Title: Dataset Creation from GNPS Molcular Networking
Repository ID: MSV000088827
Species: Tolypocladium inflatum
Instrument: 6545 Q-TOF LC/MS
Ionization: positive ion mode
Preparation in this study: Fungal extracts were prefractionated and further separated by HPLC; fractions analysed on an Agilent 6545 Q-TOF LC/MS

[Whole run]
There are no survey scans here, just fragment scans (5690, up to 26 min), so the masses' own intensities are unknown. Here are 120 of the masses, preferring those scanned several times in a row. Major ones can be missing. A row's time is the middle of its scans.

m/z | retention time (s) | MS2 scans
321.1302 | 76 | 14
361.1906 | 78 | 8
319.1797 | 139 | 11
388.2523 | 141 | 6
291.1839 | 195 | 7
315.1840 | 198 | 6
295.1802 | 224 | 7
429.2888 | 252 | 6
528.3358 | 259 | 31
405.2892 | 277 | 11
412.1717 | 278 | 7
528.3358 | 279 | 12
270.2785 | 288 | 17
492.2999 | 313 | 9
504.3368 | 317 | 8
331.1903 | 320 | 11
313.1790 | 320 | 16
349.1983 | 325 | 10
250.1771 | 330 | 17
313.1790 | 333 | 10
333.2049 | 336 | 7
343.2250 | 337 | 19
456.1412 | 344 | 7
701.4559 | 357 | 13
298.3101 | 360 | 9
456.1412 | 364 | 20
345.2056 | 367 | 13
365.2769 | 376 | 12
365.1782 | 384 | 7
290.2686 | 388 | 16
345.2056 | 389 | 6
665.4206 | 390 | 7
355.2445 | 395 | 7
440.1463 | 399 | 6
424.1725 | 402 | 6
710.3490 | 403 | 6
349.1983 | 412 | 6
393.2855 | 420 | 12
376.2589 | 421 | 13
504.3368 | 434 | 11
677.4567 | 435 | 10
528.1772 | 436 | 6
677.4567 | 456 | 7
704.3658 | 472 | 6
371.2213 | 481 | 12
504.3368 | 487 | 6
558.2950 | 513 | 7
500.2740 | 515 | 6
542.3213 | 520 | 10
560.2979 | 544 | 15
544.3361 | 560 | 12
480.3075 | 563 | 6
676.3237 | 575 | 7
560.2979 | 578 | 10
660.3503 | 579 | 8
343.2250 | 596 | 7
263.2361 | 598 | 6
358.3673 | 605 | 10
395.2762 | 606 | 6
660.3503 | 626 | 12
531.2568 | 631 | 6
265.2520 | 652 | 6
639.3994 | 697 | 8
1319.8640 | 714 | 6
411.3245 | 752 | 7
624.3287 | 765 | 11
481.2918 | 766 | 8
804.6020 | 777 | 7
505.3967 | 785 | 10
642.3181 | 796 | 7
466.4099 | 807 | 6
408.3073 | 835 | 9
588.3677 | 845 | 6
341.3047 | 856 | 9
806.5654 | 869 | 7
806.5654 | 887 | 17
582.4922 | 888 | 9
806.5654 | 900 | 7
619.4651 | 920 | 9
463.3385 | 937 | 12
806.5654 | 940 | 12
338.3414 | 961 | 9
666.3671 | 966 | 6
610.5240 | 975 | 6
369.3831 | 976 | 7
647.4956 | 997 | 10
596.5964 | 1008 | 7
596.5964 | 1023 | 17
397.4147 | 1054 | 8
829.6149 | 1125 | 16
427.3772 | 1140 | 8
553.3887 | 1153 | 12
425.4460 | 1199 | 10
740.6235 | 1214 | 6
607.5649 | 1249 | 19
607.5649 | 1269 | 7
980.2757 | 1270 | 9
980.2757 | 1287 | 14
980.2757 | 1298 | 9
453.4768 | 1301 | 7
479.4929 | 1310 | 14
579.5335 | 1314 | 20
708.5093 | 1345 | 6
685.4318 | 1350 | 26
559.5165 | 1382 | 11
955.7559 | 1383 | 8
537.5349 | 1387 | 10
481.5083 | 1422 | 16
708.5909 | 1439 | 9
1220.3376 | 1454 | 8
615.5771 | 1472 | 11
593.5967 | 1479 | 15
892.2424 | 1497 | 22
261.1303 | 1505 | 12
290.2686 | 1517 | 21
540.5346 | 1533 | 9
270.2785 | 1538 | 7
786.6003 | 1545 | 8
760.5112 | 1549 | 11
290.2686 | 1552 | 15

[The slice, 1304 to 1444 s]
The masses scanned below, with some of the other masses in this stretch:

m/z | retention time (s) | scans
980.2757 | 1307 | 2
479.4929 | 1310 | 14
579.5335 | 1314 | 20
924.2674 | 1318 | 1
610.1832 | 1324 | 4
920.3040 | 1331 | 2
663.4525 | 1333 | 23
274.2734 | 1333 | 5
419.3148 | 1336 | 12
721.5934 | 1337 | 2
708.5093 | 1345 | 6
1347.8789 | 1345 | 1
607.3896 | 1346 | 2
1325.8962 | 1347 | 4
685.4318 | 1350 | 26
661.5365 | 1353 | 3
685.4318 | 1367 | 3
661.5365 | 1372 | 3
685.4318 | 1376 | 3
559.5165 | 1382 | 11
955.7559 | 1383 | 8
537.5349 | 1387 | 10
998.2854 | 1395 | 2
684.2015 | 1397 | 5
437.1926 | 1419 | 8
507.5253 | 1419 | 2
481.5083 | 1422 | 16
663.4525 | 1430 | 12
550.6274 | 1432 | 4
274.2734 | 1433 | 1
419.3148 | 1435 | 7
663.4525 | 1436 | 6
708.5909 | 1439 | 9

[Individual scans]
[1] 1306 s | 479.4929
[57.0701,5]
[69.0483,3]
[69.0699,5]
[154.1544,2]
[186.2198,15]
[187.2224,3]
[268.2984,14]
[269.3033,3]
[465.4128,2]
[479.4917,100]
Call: Tentative composition C31H63N2O+. A better scan would help confirm this.

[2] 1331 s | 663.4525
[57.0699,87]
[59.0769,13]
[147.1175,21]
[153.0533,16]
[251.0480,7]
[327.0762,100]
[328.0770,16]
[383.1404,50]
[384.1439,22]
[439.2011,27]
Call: The ion is C42H64O4P+. A better scan would help confirm this.

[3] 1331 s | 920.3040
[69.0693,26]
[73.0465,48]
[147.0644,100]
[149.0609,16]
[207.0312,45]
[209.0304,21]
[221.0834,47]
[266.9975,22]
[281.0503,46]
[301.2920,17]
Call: Unknown.

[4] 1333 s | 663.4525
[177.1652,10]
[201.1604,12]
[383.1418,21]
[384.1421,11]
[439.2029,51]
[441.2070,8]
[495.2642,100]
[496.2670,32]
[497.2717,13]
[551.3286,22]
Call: The ion is C42H64O4P+. A better scan would help confirm this.

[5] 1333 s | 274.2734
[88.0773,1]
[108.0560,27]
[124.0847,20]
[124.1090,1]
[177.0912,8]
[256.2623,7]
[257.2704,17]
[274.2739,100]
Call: Tentative composition C16H36NO2+.

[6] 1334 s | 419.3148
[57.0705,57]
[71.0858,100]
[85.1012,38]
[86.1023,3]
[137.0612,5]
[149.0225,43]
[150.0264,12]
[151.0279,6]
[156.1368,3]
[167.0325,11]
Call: [M+H]+ of C26H42O4; a weak lead is Diisononyl phthalate, CC(C)CCCCCCOC(=O)c1ccccc1C(=O)OCCCCCCC(C)C or something close to it. Likely class: Benzene and substituted derivatives. A better scan would help confirm this.
Possible structures for C26H42O4 [M+H]+ (probability):
- 34% Diisononyl phthalate, CC(C)CCCCCCOC(=O)c1ccccc1C(=O)OCCCCCCC(C)C
- 8% Bis(3,5,5-trimethylhexyl) phthalate, CC(CCOC(=O)c1ccccc1C(=O)OCCC(C)CC(C)(C)C)CC(C)(C)C
- 6% CC(C)CCCCCCCOC(=O)c1ccccc1C(=O)OCCCCCC(C)C
- 3% Dinonyl phthalate, CCCCCCCCCOC(=O)c1ccccc1C(=O)OCCCCCCCCC
- 3% bis(2,6-dimethylheptyl) benzene-1,2-dicarboxylate, CC(C)CCCC(C)COC(=O)c1ccccc1C(=O)OCC(C)CCCC(C)C
- 46% none of these
Peak assignments:
- 85.1012: C6H13+
- 71.0858: C5H11+
- 57.0705: C4H9+

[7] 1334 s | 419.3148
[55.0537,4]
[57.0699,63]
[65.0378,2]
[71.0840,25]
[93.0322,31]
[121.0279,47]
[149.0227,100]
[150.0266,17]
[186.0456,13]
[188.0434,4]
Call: Likely formula C26H42O4 ([M+H]+, ion C26H43O4+). A better scan would help confirm this.
Peak assignments:
- 149.0227: C8H5O3+
- 121.0279: C7H5O2+
- 57.0699: C4H9+

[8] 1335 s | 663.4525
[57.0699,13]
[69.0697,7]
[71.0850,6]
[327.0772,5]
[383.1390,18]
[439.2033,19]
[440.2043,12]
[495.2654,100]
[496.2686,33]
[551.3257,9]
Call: By mass alone: 71.0850 C5H11+, 69.0697 C5H9+, 57.0699 C4H9+.

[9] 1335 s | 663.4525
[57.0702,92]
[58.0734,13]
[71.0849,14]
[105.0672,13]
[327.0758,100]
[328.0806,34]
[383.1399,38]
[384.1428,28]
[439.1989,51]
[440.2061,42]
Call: The ion is C42H64O4P+. A better scan would help confirm this.

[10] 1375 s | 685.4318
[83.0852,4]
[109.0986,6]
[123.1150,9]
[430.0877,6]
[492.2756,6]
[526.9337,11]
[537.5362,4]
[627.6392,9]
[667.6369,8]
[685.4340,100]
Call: Tentative composition C42H63NaO4P+. Another ion of the same compound would help confirm this.

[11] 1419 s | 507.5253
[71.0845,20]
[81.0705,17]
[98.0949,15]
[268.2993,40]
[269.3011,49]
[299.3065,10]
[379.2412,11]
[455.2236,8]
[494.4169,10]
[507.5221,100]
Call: By mass alone: 81.0705 C6H9+.

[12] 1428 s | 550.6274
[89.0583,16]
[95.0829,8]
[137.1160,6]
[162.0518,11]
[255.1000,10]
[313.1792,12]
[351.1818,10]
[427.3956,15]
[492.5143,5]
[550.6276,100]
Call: Tentative composition C38H80N+.

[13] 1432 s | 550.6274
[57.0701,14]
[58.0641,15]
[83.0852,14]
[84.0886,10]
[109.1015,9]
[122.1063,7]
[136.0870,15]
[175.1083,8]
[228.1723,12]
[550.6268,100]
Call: By mass alone: 136.0870 C7H10N3+, 109.1015 C8H13+, 83.0852 C6H11+, 57.0701 C4H9+.

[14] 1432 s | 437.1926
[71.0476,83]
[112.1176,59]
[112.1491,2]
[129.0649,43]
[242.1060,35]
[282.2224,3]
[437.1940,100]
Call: Tentative composition C24H30NaO6+. A better scan would help confirm this.

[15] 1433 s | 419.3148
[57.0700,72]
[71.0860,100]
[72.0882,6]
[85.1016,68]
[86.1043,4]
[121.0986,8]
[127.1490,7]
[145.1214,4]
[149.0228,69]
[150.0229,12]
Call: By mass alone: 127.1490 C9H19+, 85.1016 C6H13+, 71.0860 C5H11+, 57.0700 C4H9+.

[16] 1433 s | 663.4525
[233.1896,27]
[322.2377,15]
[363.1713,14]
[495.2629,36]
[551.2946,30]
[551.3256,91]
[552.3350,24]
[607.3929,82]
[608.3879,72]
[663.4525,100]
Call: The ion is C42H64O4P+. A better scan would help confirm this.

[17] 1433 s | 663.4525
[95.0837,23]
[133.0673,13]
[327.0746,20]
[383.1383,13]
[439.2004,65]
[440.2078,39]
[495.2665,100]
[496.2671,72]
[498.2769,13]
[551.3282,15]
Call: [M+H]+ of C42H63O4P; a weak lead is Tris(2,4-di-tert-butylphenyl)phosphate, CC(C)(C)c1ccc(OP(=O)(Oc2ccc(C(C)(C)C)cc2C(C)(C)C)Oc2ccc(C(C)(C)C)cc2C(C)(C)C)c(C(C)(C)C)c1 or something close to it.

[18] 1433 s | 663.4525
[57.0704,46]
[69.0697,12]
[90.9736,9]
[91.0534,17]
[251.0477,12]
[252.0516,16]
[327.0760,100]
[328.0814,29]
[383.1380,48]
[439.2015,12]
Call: The ion is C42H64O4P+. A better scan would help confirm this.

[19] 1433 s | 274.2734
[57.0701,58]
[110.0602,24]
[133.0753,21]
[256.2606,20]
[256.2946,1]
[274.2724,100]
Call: By mass alone: 57.0701 C4H9+.

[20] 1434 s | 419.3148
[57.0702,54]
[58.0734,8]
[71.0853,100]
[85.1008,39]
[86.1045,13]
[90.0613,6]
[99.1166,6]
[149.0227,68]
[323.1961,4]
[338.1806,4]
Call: [M+H]+ of C26H42O4; a weak lead is Diisononyl phthalate, CC(C)CCCCCCOC(=O)c1ccccc1C(=O)OCCCCCCC(C)C or something close to it. A better scan would help confirm this.
Possible structures for C26H42O4 [M+H]+ (probability):
- 34% Diisononyl phthalate, CC(C)CCCCCCOC(=O)c1ccccc1C(=O)OCCCCCCC(C)C
- 8% Bis(3,5,5-trimethylhexyl) phthalate, CC(CCOC(=O)c1ccccc1C(=O)OCCC(C)CC(C)(C)C)CC(C)(C)C
- 6% CC(C)CCCCCCCOC(=O)c1ccccc1C(=O)OCCCCCC(C)C
- 3% Dinonyl phthalate, CCCCCCCCCOC(=O)c1ccccc1C(=O)OCCCCCCCCC
- 3% bis(2,6-dimethylheptyl) benzene-1,2-dicarboxylate, CC(C)CCCC(C)COC(=O)c1ccccc1C(=O)OCC(C)CCCC(C)C
- 46% none of these
Peak assignments:
- 149.0227: C8H5O3+
- 99.1166: C7H15+
- 85.1008: C6H13+
- 71.0853: C5H11+
- 57.0702: C4H9+

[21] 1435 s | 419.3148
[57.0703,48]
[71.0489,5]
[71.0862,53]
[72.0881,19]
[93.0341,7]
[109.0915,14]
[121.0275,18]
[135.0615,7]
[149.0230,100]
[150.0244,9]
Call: Tentative formulas, best first: C26H43O4+, score 0.84. The first would be C26H42O4 as [M+H]+. If C26H43O4+: fragments: 149.0230 C8H5O3+, 93.0341 C6H5O+, 71.0862 C5H11+, 71.0489 C4H7O+, 57.0703 C4H9+. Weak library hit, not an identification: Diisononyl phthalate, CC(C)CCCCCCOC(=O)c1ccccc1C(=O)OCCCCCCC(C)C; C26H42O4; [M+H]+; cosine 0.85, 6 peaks.

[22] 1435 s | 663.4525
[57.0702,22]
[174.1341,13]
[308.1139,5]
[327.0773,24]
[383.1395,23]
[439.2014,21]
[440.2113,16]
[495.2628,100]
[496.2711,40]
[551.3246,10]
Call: The ion is C42H64O4P+. A better scan would help confirm this.

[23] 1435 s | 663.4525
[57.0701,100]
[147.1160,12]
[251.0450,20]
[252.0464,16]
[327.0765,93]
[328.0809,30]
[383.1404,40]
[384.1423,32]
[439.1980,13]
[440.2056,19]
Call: The ion is C42H64O4P+. A better scan would help confirm this.

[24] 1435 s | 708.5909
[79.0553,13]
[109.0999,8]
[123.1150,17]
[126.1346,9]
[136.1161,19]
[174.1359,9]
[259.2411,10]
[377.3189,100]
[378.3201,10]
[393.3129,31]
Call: Tentative composition C46H78NO4+. A better scan would help confirm this.

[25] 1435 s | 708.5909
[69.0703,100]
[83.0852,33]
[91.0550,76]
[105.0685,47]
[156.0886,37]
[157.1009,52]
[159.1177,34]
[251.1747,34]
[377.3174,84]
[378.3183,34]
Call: Tentative composition C46H78NO4+. A better scan would help confirm this.

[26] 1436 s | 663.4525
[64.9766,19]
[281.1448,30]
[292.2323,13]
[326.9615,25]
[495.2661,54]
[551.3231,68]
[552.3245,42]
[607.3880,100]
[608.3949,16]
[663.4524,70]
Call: The ion is C42H64O4P+. A better scan would help confirm this.

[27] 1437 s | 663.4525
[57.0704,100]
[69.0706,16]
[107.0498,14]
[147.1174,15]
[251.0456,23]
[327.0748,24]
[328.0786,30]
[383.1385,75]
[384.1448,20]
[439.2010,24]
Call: The ion is C42H64O4P+. A better scan would help confirm this.

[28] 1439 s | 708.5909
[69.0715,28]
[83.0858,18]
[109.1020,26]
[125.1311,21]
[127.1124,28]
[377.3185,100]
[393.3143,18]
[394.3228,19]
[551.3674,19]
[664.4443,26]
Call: Tentative composition C46H78NO4+. A better scan would help confirm this.

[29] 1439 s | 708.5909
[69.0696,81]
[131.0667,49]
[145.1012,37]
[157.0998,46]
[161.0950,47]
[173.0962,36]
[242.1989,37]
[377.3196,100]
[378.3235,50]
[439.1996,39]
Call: Tentative composition C46H78NO4+.

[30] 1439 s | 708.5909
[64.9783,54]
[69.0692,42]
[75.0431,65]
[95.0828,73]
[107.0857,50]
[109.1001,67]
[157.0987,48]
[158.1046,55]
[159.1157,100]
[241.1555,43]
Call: Tentative composition C46H78NO4+. A better scan would help confirm this.

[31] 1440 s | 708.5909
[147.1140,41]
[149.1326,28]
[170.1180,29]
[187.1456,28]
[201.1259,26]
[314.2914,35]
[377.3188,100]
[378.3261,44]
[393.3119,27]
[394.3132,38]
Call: Tentative composition C46H78NO4+. A better scan would help confirm this.

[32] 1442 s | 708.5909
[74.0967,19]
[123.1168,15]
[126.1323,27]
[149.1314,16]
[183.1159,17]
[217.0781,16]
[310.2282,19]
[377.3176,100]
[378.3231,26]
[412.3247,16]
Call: Tentative composition C46H78NO4+. A better scan would help confirm this.

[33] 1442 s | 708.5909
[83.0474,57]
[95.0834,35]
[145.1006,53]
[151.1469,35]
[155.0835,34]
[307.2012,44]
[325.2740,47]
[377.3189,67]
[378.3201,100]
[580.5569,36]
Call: Tentative composition C46H78NO4+. A better scan would help confirm this.

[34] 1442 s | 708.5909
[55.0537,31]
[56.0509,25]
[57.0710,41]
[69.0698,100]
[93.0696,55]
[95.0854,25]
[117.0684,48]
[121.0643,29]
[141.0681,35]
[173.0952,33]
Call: Tentative composition C46H78NO4+. A better scan would help confirm this.
Peak assignments:
- 121.0643: C8H9O+
- 95.0854: C7H11+
- 93.0696: C7H9+
- 69.0698: C5H9+
- 57.0710: C4H9+
- 55.0537: C4H7+

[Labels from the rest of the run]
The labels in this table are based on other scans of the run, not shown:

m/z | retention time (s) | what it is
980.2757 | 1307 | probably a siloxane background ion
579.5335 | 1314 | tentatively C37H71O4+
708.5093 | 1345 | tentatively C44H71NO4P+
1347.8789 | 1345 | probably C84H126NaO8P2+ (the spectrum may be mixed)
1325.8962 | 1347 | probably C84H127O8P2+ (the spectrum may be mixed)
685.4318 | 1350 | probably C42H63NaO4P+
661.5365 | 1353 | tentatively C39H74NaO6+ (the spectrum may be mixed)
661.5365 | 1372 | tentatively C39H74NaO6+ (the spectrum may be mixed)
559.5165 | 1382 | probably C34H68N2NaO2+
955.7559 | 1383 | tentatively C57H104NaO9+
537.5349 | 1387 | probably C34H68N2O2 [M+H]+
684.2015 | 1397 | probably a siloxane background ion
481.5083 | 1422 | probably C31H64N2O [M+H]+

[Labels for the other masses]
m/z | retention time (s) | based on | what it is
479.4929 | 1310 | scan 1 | tentatively C31H63N2O+
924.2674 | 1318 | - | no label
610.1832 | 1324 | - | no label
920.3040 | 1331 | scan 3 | no label
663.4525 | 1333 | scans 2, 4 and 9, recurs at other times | probably C42H64O4P+ (perhaps background, or a peak's tail)
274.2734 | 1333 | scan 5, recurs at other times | tentatively C16H36NO2+ (perhaps background, or a peak's tail)
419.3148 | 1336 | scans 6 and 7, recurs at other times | tentatively Diisononyl phthalate or an isomer, C26H42O4 [M+H]+, usually a lab contaminant (perhaps background, or a peak's tail)
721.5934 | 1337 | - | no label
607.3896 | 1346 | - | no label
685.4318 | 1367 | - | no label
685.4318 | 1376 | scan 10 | tentatively C42H63NaO4P+
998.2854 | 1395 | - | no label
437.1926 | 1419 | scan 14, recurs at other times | tentatively C24H30NaO6+ (perhaps background, or a peak's tail)
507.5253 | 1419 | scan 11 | no label
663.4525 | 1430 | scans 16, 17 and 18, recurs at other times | tentatively Tris(2,4-di-tert-butylphenyl)phosphate or an isomer, C42H63O4P [M+H]+, usually a lab contaminant (perhaps background, or a peak's tail)
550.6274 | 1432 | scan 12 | tentatively C38H80N+
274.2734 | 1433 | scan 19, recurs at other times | no label (perhaps background, or a peak's tail)
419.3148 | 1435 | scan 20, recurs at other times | tentatively Diisononyl phthalate or an isomer, C26H42O4 [M+H]+, usually a lab contaminant (perhaps background, or a peak's tail)
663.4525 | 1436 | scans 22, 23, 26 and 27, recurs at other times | probably C42H64O4P+ (perhaps background, or a peak's tail)
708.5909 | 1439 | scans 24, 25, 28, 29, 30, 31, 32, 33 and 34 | tentatively C46H78NO4+